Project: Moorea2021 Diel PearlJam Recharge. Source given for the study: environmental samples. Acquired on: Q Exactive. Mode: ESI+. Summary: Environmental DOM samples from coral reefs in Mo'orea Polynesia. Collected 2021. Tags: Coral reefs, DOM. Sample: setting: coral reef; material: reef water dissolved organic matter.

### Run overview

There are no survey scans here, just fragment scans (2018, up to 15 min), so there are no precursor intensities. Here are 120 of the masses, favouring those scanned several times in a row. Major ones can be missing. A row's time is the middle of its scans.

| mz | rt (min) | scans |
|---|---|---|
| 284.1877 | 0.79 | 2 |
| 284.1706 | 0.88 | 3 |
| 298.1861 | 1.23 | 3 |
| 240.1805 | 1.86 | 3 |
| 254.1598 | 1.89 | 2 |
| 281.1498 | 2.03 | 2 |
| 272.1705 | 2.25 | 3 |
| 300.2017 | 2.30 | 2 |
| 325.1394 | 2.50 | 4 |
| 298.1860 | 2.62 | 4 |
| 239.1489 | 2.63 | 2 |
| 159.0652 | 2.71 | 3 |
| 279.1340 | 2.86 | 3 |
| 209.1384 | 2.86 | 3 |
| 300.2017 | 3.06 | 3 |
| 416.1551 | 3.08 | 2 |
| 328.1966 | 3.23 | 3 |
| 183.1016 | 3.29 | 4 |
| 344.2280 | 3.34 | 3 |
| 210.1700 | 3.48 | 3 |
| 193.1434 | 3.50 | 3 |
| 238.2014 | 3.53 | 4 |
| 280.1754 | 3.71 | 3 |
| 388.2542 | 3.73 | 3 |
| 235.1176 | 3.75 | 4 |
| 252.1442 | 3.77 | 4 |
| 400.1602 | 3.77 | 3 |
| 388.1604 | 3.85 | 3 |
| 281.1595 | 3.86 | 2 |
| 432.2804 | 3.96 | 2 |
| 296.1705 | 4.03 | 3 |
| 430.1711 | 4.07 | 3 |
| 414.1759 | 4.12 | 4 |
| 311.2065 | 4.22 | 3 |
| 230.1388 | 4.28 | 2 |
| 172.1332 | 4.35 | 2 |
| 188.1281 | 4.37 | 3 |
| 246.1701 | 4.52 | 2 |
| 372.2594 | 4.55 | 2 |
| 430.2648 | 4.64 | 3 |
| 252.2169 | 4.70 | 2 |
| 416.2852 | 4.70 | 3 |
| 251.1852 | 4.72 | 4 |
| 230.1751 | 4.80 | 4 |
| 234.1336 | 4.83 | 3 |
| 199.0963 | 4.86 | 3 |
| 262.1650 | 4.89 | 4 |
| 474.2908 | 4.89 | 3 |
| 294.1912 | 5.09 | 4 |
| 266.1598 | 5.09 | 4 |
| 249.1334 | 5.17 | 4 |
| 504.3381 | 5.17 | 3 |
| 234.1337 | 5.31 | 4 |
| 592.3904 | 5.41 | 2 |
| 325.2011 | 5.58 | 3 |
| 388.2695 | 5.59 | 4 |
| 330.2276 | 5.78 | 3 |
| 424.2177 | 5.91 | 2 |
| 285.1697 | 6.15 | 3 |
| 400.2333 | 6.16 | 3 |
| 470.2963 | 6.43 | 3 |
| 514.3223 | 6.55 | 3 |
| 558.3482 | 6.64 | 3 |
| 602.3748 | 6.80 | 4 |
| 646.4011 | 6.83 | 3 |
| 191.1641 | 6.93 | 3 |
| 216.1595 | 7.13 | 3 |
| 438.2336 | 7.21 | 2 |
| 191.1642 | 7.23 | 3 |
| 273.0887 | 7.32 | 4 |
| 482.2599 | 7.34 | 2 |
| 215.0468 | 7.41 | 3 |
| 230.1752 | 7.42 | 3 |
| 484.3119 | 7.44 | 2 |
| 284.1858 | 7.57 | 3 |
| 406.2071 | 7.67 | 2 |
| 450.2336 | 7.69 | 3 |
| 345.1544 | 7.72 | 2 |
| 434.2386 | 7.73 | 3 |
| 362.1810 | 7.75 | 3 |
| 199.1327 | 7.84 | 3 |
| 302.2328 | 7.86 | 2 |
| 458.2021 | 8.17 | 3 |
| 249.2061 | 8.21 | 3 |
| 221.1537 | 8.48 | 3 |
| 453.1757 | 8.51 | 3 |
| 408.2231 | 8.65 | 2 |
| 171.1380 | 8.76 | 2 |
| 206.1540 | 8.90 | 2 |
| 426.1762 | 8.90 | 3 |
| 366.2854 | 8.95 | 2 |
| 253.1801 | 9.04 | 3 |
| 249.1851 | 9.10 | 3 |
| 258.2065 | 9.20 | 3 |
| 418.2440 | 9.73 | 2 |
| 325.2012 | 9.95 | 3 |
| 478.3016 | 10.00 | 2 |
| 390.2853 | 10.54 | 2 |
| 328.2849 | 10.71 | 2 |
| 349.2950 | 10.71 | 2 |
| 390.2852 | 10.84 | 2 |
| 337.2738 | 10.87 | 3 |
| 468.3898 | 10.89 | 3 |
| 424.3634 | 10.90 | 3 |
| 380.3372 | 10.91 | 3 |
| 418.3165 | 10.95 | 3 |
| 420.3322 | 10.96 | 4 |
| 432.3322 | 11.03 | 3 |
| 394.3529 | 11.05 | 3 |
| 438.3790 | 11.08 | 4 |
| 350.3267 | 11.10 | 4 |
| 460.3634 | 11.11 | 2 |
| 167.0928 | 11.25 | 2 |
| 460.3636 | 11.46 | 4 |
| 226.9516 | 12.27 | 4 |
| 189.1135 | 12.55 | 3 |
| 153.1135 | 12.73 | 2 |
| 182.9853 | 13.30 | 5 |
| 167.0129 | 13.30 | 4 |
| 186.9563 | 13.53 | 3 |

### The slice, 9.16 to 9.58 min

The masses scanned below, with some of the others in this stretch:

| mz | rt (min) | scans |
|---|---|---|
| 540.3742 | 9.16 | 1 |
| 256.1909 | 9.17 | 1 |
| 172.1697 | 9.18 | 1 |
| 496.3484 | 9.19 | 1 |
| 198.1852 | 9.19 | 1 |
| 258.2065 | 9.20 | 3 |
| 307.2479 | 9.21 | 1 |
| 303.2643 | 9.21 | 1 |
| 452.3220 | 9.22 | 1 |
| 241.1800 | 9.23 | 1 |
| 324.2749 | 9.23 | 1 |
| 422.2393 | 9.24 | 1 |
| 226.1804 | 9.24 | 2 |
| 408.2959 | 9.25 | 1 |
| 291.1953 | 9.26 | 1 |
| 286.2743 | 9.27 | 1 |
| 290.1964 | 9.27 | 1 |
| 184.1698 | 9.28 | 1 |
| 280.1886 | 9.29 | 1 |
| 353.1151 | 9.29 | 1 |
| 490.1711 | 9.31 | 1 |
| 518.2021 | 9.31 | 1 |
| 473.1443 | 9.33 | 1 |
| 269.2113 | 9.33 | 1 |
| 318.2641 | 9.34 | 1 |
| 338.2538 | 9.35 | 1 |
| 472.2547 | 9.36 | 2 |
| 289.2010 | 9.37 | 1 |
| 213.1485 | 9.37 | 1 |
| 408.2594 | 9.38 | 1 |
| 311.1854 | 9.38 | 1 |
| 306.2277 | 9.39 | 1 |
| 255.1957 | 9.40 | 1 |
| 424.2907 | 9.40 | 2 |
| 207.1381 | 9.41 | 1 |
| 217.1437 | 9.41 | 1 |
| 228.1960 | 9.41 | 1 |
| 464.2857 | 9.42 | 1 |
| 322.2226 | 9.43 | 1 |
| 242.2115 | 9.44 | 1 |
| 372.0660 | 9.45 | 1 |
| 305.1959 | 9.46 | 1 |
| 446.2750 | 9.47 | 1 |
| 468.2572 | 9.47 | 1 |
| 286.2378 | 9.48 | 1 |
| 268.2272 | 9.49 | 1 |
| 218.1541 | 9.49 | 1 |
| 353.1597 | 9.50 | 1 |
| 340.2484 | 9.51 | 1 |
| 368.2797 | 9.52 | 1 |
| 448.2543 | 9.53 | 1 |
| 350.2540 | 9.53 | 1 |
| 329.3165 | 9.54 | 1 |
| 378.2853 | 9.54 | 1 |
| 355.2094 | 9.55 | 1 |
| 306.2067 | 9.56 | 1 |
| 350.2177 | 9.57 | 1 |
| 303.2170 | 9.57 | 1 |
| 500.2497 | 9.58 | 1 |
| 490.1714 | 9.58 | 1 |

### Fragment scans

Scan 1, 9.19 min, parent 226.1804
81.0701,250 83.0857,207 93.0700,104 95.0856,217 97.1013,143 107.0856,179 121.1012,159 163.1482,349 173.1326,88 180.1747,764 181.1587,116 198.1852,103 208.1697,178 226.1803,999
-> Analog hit: Brassylic acid | O=C(O)CCCCCCCCCCCC(=O)O | [M+H-H2O]+ | delta -0.9840 | +HN -O. That gives C13H24NO2+. Probably O replaced by NH (such as acid to amide); the site is not known. Treat the relationship as a lead only.
Peak assignments: 226.1803 C13H24NO2+ (precursor) | 208.1697 C13H22NO+ | 181.1587 C12H21O+ | 180.1747 C12H22N+ | 173.1326 C13H17+ | 163.1482 C12H19+ | 121.1012 C9H13+ | 107.0856 C8H11+ | 97.1013 C7H13+ | 95.0856 C7H11+ | 93.0700 C7H9+ | 83.0857 C6H11+ | 81.0701 C6H9+

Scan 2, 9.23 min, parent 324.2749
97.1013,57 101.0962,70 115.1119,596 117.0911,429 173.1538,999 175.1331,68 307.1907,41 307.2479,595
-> Likely formula C16H34O5 ([M+NH4]+, ion C16H38NO5+).
Possible structures for C16H34O5 [M+NH4]+ (probability): CCCCOCC(C)OCC(C)OCC(C)OCC(C)O 0.45 | 3-[3-[3-(3-butoxypropoxy)propoxy]propoxy]propan-1-ol, CCCCOCCCOCCCOCCCOCCCO 0.16 | 2-[2-[2-(2-butoxypropoxy)propoxy]propoxy]propan-1-ol, CCCCOC(C)COC(C)COC(C)COC(C)CO 0.04 | none of these 0.35
Peak assignments: 307.2479 C16H35O5+ | 175.1331 C9H19O3+ | 173.1538 C10H21O2+ | 117.0911 C6H13O2+ | 115.1119 C7H15O+ | 101.0962 C6H13O+ | 97.1013 C7H13+

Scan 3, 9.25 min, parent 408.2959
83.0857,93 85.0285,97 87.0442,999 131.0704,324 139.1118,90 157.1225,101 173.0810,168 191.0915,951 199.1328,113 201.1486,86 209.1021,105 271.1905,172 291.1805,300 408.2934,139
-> Likely formula C20H38O7 ([M+NH4]+, ion C20H42NO7+).
Peak assignments: 408.2934 C20H42NO7+ (precursor) | 291.1805 C14H27O6+ | 209.1021 C8H17O6+ | 201.1486 C11H21O3+ | 199.1328 C11H19O3+ | 191.0915 C8H15O5+ | 173.0810 C8H13O4+ | 157.1225 C9H17O2+ | 139.1118 C9H15O+ | 131.0704 C6H11O3+ | 87.0442 C4H7O2+ | 85.0285 C4H5O2+ | 83.0857 C6H11+

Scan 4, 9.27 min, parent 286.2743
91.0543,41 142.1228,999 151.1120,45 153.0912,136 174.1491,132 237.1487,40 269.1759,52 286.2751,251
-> The ion is C17H36NO2+.
Peak assignments: 286.2751 C17H36NO2+ (precursor) | 174.1491 C9H20NO2+ | 151.1120 C10H15O+ | 142.1228 C8H16NO+ | 91.0543 C7H7+

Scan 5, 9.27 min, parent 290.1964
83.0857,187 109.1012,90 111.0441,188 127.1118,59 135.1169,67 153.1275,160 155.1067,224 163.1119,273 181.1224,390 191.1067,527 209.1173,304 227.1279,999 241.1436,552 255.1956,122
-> Likely formula C14H24O5 ([M+NH4]+, ion C14H28NO5+).
Peak assignments: 241.1436 C13H21O4+ | 227.1279 C12H19O4+ | 209.1173 C12H17O3+ | 191.1067 C12H15O2+ | 181.1224 C11H17O2+ | 163.1119 C11H15O+ | 155.1067 C9H15O2+ | 153.1275 C10H17O+ | 135.1169 C10H15+ | 127.1118 C8H15O+ | 111.0441 C6H7O2+ | 109.1012 C8H13+ | 83.0857 C6H11+

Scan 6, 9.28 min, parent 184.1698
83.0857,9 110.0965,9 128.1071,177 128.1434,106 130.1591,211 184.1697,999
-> Likely formula C11H21NO ([M+H]+, ion C11H22NO+).
Possible structures for C11H21NO [M+H]+ (probability): N,N-dibutylprop-2-enamide, C=CC(=O)N(CCCC)CCCC 0.14 | none of these 0.86
Peak assignments: 184.1697 C11H22NO+ (precursor) | 130.1591 C8H20N+ | 128.1434 C8H18N+ | 128.1071 C7H14NO+ | 110.0965 C7H12N+ | 83.0857 C6H11+

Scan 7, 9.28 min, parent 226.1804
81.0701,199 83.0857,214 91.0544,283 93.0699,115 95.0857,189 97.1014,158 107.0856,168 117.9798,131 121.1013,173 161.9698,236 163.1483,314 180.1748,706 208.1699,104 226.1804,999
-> The ion is C13H24NO2+.
Peak assignments: 226.1804 C13H24NO2+ (precursor) | 208.1699 C13H22NO+ | 180.1748 C12H22N+ | 163.1483 C12H19+ | 121.1013 C9H13+ | 107.0856 C8H11+ | 97.1014 C7H13+ | 95.0857 C7H11+ | 93.0699 C7H9+ | 91.0544 C7H7+ | 83.0857 C6H11+ | 81.0701 C6H9+

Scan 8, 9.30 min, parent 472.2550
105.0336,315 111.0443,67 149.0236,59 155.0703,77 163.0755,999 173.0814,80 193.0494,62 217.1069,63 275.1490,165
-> Likely formula C23H34O9 ([M+NH4]+, ion C23H38NO9+).
Peak assignments: 275.1490 C13H23O6+ | 217.1069 C10H17O5+ | 193.0494 C10H9O4+ | 173.0814 C8H13O4+ | 163.0755 C10H11O2+ | 155.0703 C8H11O3+ | 149.0236 C8H5O3+ | 111.0443 C6H7O2+ | 105.0336 C7H5O+

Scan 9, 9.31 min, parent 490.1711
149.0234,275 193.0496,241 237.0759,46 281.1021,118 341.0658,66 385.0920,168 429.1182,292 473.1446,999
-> Likely formula C24H24O10 ([M+NH4]+, ion C24H28NO10+).
Possible structures for C24H24O10 [M+NH4]+ (probability): O=C1OCCOCCOC(=O)c2ccc(cc2)C(=O)OCCOCCOC(=O)c2ccc1cc2 0.22 | O=C1OCCOCCOC(=O)c2cccc(c2)C(=O)OCCOCCOC(=O)c2cccc1c2 0.13 | O=C1OCCOCCOC(=O)c2ccccc2C(=O)OCCOCCOC(=O)c2ccccc21 0.05 | none of these 0.60
Peak assignments: 473.1446 C24H25O10+ | 429.1182 C22H21O9+ | 385.0920 C20H17O8+ | 341.0658 C18H13O7+ | 281.1021 C14H17O6+ | 237.0759 C12H13O5+ | 193.0496 C10H9O4+ | 149.0234 C8H5O3+

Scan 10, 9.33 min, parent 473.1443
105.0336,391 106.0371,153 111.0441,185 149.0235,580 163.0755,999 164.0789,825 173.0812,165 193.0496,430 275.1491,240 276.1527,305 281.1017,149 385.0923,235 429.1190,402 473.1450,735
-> Elutes with scan 9, and together they fit one molecule, C24H24O10, as [M+NH4]+ there and [M+H]+ here. [M+H]+ of C24H24O10; a weak lead is O=C1OCCOCCOC(=O)c2ccc(cc2)C(=O)OCCOCCOC(=O)c2ccc1cc2 or something close to it. Class: Carboxylic acids and derivatives.
Possible structures for C24H24O10 [M+H]+ (probability): O=C1OCCOCCOC(=O)c2ccc(cc2)C(=O)OCCOCCOC(=O)c2ccc1cc2 0.26 | O=C1OCCOCCOC(=O)c2ccccc2C(=O)OCCOCCOC(=O)c2ccccc21 0.06 | none of these 0.68
Peak assignments: 473.1450 C24H25O10+ (precursor) | 429.1190 C22H21O9+ | 385.0923 C20H17O8+ | 281.1017 C14H17O6+ | 193.0496 C10H9O4+ | 173.0812 C8H13O4+ | 163.0755 C10H11O2+ | 149.0235 C8H5O3+ | 111.0441 C6H7O2+ | 105.0336 C7H5O+

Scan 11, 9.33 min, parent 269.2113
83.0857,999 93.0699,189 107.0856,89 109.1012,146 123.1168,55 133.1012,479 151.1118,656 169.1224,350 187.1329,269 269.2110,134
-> The ion is C16H29O3+.
Peak assignments: 269.2110 C16H29O3+ (precursor) | 187.1329 C10H19O3+ | 169.1224 C10H17O2+ | 151.1118 C10H15O+ | 133.1012 C10H13+ | 123.1168 C9H15+ | 109.1012 C8H13+ | 107.0856 C8H11+ | 93.0699 C7H9+ | 83.0857 C6H11+

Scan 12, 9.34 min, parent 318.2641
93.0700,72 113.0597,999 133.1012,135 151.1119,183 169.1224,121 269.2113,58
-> Precursor ion composition C17H36NO4+; no structure assigned.
Peak assignments: 269.2113 C16H29O3+ | 169.1224 C10H17O2+ | 151.1119 C10H15O+ | 133.1012 C10H13+ | 113.0597 C6H9O2+ | 93.0700 C7H9+

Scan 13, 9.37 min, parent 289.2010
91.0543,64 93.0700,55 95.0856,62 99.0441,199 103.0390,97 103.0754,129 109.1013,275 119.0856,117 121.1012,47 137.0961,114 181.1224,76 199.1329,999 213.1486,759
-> Likely formula C15H28O5 ([M+H]+, ion C15H29O5+).
Peak assignments: 213.1486 C12H21O3+ | 199.1329 C11H19O3+ | 137.0961 C9H13O+ | 121.1012 C9H13+ | 119.0856 C9H11+ | 109.1013 C8H13+ | 103.0754 C5H11O2+ | 103.0390 C4H7O3+ | 99.0441 C5H7O2+ | 95.0856 C7H11+ | 93.0700 C7H9+ | 91.0543 C7H7+

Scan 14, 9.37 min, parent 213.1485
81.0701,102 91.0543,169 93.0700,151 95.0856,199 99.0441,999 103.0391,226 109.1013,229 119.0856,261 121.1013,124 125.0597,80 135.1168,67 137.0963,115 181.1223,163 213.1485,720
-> The ion is C12H21O3+.
Peak assignments: 213.1485 C12H21O3+ (precursor) | 181.1223 C11H17O2+ | 137.0963 C9H13O+ | 135.1168 C10H15+ | 125.0597 C7H9O2+ | 121.1013 C9H13+ | 119.0856 C9H11+ | 109.1013 C8H13+ | 103.0391 C4H7O3+ | 99.0441 C5H7O2+ | 95.0856 C7H11+ | 93.0700 C7H9+ | 91.0543 C7H7+ | 81.0701 C6H9+

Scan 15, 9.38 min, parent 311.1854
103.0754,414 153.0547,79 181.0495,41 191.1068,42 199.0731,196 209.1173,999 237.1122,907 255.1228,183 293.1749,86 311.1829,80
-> Best ion formula, uncertain: C17H27O5+.
Peak assignments: 311.1829 C17H27O5+ (precursor) | 293.1749 C17H25O4+ | 255.1228 C13H19O5+ | 237.1122 C13H17O4+ | 209.1173 C12H17O3+ | 191.1068 C12H15O2+ | 181.0495 C9H9O4+ | 153.0547 C8H9O3+ | 103.0754 C5H11O2+

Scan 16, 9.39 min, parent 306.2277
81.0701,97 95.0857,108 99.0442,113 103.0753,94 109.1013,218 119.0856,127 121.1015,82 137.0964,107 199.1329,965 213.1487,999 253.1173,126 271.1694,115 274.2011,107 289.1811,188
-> Comes out with scan 13, and the two masses fit one molecule, C15H28O5, as [M+H]+ there and [M+NH4]+ here. That would make the ion C15H32NO5+.
Peak assignments: 274.2011 C14H28NO4+ | 213.1487 C12H21O3+ | 137.0964 C9H13O+ | 121.1015 C9H13+ | 119.0856 C9H11+ | 109.1013 C8H13+ | 103.0753 C5H11O2+ | 99.0442 C5H7O2+ | 95.0857 C7H11+ | 81.0701 C6H9+

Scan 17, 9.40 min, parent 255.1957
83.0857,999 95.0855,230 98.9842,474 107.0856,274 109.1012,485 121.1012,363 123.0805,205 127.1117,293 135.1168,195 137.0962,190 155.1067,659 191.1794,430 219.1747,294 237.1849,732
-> The ion is C15H27O3+.
Peak assignments: 237.1849 C15H25O2+ | 219.1747 C15H23O+ | 191.1794 C14H23+ | 155.1067 C9H15O2+ | 137.0962 C9H13O+ | 135.1168 C10H15+ | 127.1117 C8H15O+ | 123.0805 C8H11O+ | 121.1012 C9H13+ | 109.1012 C8H13+ | 107.0856 C8H11+ | 95.0855 C7H11+ | 83.0857 C6H11+

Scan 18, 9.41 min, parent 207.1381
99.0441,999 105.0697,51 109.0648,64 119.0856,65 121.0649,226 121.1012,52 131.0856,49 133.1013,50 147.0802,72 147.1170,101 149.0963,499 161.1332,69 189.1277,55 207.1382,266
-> The ion is C13H19O2+.
Peak assignments: 207.1382 C13H19O2+ (precursor) | 189.1277 C13H17O+ | 161.1332 C12H17+ | 149.0963 C10H13O+ | 147.1170 C11H15+ | 147.0802 C10H11O+ | 133.1013 C10H13+ | 131.0856 C10H11+ | 121.1012 C9H13+ | 121.0649 C8H9O+ | 119.0856 C9H11+ | 109.0648 C7H9O+ | 105.0697 C8H9+ | 99.0441 C5H7O2+

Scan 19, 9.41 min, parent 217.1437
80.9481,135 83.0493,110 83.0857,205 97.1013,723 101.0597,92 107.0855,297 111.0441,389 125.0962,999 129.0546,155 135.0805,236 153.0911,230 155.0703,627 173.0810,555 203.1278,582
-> Likely formula C11H20O4 ([M+H]+, ion C11H21O4+).
Peak assignments: 203.1278 C10H19O4+ | 173.0810 C8H13O4+ | 155.0703 C8H11O3+ | 153.0911 C9H13O2+ | 135.0805 C9H11O+ | 129.0546 C6H9O3+ | 125.0962 C8H13O+ | 111.0441 C6H7O2+ | 107.0855 C8H11+ | 101.0597 C5H9O2+ | 97.1013 C7H13+ | 83.0857 C6H11+ | 83.0493 C5H7O+

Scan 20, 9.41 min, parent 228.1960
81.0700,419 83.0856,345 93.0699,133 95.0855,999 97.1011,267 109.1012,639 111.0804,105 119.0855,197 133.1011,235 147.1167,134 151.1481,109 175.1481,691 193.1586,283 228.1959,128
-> The ion is C13H26NO2+. Class: Fatty Acyls.
Peak assignments: 228.1959 C13H26NO2+ (precursor) | 193.1586 C13H21O+ | 175.1481 C13H19+ | 151.1481 C11H19+ | 147.1167 C11H15+ | 133.1011 C10H13+ | 119.0855 C9H11+ | 111.0804 C7H11O+ | 109.1012 C8H13+ | 97.1011 C7H13+ | 95.0855 C7H11+ | 93.0699 C7H9+ | 83.0856 C6H11+ | 81.0700 C6H9+

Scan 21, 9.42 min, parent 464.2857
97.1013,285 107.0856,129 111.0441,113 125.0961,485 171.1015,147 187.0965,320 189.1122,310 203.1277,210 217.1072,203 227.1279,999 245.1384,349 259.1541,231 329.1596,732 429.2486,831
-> Likely formula C22H38O9 ([M+NH4]+, ion C22H42NO9+).
Peak assignments: 429.2486 C22H37O8+ | 259.1541 C13H23O5+ | 245.1384 C12H21O5+ | 227.1279 C12H19O4+ | 217.1072 C10H17O5+ | 203.1277 C10H19O4+ | 189.1122 C9H17O4+ | 187.0965 C9H15O4+ | 171.1015 C9H15O3+ | 125.0961 C8H13O+ | 111.0441 C6H7O2+ | 107.0856 C8H11+ | 97.1013 C7H13+

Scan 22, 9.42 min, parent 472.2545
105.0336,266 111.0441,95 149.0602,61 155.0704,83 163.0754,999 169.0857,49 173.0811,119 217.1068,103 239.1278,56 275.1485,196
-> Likely formula C23H34O9 ([M+NH4]+, ion C23H38NO9+).
Peak assignments: 275.1485 C13H23O6+ | 239.1278 C13H19O4+ | 217.1068 C10H17O5+ | 173.0811 C8H13O4+ | 169.0857 C9H13O3+ | 163.0754 C10H11O2+ | 155.0704 C8H11O3+ | 149.0602 C9H9O2+ | 111.0441 C6H7O2+ | 105.0336 C7H5O+

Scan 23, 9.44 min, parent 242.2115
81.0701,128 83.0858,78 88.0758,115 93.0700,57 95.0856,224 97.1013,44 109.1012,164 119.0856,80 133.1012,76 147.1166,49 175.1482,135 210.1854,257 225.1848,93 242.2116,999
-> The ion is C14H28NO2+.
Peak assignments: 242.2116 C14H28NO2+ (precursor) | 225.1848 C14H25O2+ | 210.1854 C13H24NO+ | 175.1482 C13H19+ | 147.1166 C11H15+ | 133.1012 C10H13+ | 119.0856 C9H11+ | 109.1012 C8H13+ | 97.1013 C7H13+ | 95.0856 C7H11+ | 93.0700 C7H9+ | 88.0758 C4H10NO+ | 83.0858 C6H11+ | 81.0701 C6H9+

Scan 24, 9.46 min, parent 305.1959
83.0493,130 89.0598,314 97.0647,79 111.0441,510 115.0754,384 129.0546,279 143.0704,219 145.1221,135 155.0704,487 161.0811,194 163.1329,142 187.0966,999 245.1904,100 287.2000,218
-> Likely formula C15H28O6 ([M+H]+, ion C15H29O6+).
Peak assignments: 187.0966 C9H15O4+ | 163.1329 C8H19O3+ | 161.0811 C7H13O4+ | 155.0704 C8H11O3+ | 145.1221 C8H17O2+ | 143.0704 C7H11O3+ | 129.0546 C6H9O3+ | 115.0754 C6H11O2+ | 111.0441 C6H7O2+ | 97.0647 C6H9O+ | 89.0598 C4H9O2+ | 83.0493 C5H7O+

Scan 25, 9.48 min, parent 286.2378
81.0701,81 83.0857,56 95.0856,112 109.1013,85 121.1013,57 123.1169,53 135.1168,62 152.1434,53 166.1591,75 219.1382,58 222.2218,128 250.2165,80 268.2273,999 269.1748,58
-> [M+H]+ of C16H31NO3; a weak lead is Gly-C14:0, CCCCCCCCCCCCCC(=O)NCC(=O)O or something close to it.
Peak assignments: 268.2273 C16H30NO2+ | 250.2165 C16H28NO+ | 222.2218 C15H28N+ | 166.1591 C11H20N+ | 152.1434 C10H18N+ | 135.1168 C10H15+ | 123.1169 C9H15+ | 121.1013 C9H13+ | 109.1013 C8H13+ | 95.0856 C7H11+ | 83.0857 C6H11+ | 81.0701 C6H9+

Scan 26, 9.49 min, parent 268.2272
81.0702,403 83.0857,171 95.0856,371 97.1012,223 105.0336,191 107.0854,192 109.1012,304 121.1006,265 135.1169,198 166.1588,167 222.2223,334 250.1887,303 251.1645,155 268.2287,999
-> Appears at about the same time as scan 25, and the two masses fit one molecule, C16H31NO3, as [M+H]+ there and [M+H-H2O]+ here. The ion is then C16H30NO2+.
Peak assignments: 268.2287 C16H30NO2+ (precursor) | 222.2223 C15H28N+ | 166.1588 C11H20N+ | 135.1169 C10H15+ | 121.1006 C9H13+ | 109.1012 C8H13+ | 107.0854 C8H11+ | 105.0336 C7H5O+ | 97.1012 C7H13+ | 95.0856 C7H11+ | 83.0857 C6H11+ | 81.0702 C6H9+

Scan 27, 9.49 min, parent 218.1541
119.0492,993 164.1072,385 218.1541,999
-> Likely formula C14H19NO ([M+H]+, ion C14H20NO+).
Peak assignments: 218.1541 C14H20NO+ (precursor) | 164.1072 C10H14NO+ | 119.0492 C8H7O+

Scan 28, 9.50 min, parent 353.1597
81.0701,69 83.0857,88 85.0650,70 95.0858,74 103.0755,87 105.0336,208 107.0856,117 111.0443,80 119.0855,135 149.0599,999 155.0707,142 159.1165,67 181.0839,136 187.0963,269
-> Likely formula C18H24O7 ([M+H]+, ion C18H25O7+).
Peak assignments: 187.0963 C9H15O4+ | 159.1165 C12H15+ | 155.0707 C8H11O3+ | 149.0599 C9H9O2+ | 119.0855 C9H11+ | 111.0443 C6H7O2+ | 107.0856 C8H11+ | 105.0336 C7H5O+ | 103.0755 C5H11O2+ | 95.0858 C7H11+ | 85.0650 C5H9O+ | 83.0857 C6H11+ | 81.0701 C6H9+

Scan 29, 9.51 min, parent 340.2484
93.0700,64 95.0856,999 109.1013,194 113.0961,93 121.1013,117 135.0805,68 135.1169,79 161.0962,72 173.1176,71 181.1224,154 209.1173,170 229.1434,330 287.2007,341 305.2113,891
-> The ion is C19H34NO4+.
Peak assignments: 305.2113 C19H29O3+ | 287.2007 C19H27O2+ | 229.1434 C12H21O4+ | 209.1173 C12H17O3+ | 181.1224 C11H17O2+ | 173.1176 C9H17O3+ | 161.0962 C11H13O+ | 135.1169 C10H15+ | 135.0805 C9H11O+ | 121.1013 C9H13+ | 113.0961 C7H13O+ | 109.1013 C8H13+ | 95.0856 C7H11+ | 93.0700 C7H9+

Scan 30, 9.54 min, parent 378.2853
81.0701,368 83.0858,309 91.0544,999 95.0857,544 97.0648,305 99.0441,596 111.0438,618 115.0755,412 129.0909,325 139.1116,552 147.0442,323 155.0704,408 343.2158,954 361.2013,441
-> Best ion formula, uncertain: C19H40NO6+. Another ion of the same compound would help confirm this.
Peak assignments: 155.0704 C8H11O3+ | 147.0442 C9H7O2+ | 139.1116 C9H15O+ | 129.0909 C7H13O2+ | 115.0755 C6H11O2+ | 111.0438 C6H7O2+ | 99.0441 C5H7O2+ | 97.0648 C6H9O+ | 95.0857 C7H11+ | 91.0544 C7H7+ | 83.0858 C6H11+ | 81.0701 C6H9+

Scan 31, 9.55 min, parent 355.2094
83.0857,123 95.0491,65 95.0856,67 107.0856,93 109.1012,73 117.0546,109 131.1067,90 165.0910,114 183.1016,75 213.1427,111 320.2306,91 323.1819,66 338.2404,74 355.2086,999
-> Best ion formula, uncertain: C17H32NaO6+. Another ion of the same compound would help confirm this.
Peak assignments: 355.2086 C17H32NaO6+ (precursor) | 323.1819 C16H28NaO5+ | 183.1016 C10H15O3+ | 165.0910 C10H13O2+ | 131.1067 C7H15O2+ | 117.0546 C5H9O3+ | 109.1012 C8H13+ | 107.0856 C8H11+ | 95.0856 C7H11+ | 95.0491 C6H7O+ | 83.0857 C6H11+

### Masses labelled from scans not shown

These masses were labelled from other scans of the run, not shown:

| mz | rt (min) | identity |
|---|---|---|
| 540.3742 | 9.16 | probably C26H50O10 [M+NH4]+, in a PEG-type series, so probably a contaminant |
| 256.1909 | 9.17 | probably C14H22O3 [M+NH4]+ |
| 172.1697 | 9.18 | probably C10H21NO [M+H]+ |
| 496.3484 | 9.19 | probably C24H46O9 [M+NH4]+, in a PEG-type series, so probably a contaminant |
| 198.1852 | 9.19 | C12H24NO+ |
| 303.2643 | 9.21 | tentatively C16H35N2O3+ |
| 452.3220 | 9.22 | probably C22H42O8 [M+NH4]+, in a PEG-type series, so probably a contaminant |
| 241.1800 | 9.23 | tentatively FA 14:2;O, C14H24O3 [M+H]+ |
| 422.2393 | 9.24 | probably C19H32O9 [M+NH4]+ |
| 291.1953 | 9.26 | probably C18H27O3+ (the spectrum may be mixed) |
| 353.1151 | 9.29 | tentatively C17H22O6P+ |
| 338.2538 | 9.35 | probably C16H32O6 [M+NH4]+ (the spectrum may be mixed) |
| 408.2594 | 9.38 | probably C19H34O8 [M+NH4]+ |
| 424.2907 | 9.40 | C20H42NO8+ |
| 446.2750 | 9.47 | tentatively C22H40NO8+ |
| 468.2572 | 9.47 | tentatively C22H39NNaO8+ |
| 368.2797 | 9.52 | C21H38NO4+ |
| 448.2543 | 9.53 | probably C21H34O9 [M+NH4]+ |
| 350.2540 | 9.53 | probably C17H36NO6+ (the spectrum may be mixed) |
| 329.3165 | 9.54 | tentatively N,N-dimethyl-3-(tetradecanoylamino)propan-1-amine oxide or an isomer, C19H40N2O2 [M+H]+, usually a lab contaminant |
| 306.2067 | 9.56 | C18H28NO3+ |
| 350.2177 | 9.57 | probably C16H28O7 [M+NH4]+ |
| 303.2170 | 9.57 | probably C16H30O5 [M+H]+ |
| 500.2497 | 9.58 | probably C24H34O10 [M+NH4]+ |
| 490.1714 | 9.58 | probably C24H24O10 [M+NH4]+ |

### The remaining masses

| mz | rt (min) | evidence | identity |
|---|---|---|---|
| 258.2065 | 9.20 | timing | probably [M+NH4]+ of the molecule that gives 241.1800 (tentatively FA 14:2;O) |
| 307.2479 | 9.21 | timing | probably [M+H]+ of the molecule that gives 324.2749 (C16H34O5) |
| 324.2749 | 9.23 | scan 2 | probably C16H34O5 [M+NH4]+ |
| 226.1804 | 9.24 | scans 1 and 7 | C13H24NO2+ |
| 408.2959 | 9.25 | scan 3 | probably C20H38O7 [M+NH4]+, in a PEG-type series, so probably a contaminant |
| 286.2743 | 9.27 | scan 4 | C17H36NO2+ |
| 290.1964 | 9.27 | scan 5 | probably C14H24O5 [M+NH4]+ |
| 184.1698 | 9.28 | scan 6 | probably C11H21NO [M+H]+ |
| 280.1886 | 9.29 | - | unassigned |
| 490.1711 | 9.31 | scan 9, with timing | probably [M+NH4]+ of the molecule that gives 473.1443 (C24H24O10), usually a lab contaminant |
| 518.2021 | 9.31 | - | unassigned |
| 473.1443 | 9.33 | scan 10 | tentatively O=C1OCCOCCOC(=O)c2ccc(cc2)C(=O)OCCOCCOC(=O)c2ccc1cc2 or an isomer, C24H24O10 [M+H]+, usually a lab contaminant |
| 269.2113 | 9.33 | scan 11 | C16H29O3+ |
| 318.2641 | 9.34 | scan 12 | C17H36NO4+ |
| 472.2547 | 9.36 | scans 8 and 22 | probably C23H34O9 [M+NH4]+ |
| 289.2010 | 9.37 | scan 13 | probably C15H28O5 [M+H]+ |
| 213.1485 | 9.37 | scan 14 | C12H21O3+ |
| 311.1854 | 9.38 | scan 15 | tentatively C17H27O5+ |
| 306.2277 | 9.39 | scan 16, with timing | probably [M+NH4]+ of the molecule that gives 289.2010 (C15H28O5) |
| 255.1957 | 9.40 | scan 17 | C15H27O3+ |
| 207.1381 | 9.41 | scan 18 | C13H19O2+ |
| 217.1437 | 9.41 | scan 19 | probably C11H20O4 [M+H]+ |
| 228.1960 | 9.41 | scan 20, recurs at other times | C13H26NO2+ (perhaps background, or a peak's tail) |
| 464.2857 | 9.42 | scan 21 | probably C22H38O9 [M+NH4]+ |
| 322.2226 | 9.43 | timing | probably [M+NH4]+ of the molecule that gives 305.1959 (C15H28O6) |
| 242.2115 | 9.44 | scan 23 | C14H28NO2+ |
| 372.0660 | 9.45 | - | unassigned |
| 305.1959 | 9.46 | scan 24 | probably C15H28O6 [M+H]+ |
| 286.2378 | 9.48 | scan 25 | tentatively Gly-C14:0 or an isomer, C16H31NO3 [M+H]+ |
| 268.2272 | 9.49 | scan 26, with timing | probably [M+H-H2O]+ of the molecule that gives 286.2378 (tentatively Gly-C14:0 or an isomer) |
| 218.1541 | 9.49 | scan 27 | probably C14H19NO [M+H]+ |
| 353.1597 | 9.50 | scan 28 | probably C18H24O7 [M+H]+ |
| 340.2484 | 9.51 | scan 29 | C19H34NO4+ |
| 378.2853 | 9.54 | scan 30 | tentatively C19H40NO6+ |
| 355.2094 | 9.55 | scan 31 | tentatively C17H32NaO6+ |

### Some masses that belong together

- At 9.23 min, 2 masses probably come from one molecule, tentatively FA 14:2;O (C14H24O3): 241.1800 [M+H]+ and 258.2065 [M+NH4]+.
- At 9.23 min, 2 masses probably come from one molecule, C16H34O5: 324.2749 [M+NH4]+ and 307.2479 [M+H]+.
- At 9.33 min, 2 masses probably come from one molecule, tentatively O=C1OCCOCCOC(=O)c2ccc(cc2)C(=O)OCCOCCOC(=O)c2ccc1cc2 or an isomer (C24H24O10), usually a lab contaminant: 473.1443 [M+H]+ and 490.1711 [M+NH4]+.
- At 9.37 min, 2 masses probably come from one molecule, C15H28O5: 289.2010 [M+H]+ and 306.2277 [M+NH4]+.
- At 9.46 min, 2 masses probably come from one molecule, C15H28O6: 305.1959 [M+H]+ and 322.2226 [M+NH4]+.
- At 9.48 min, 2 masses probably come from one molecule, tentatively Gly-C14:0 or an isomer (C16H31NO3): 286.2378 [M+H]+ and 268.2272 [M+H-H2O]+.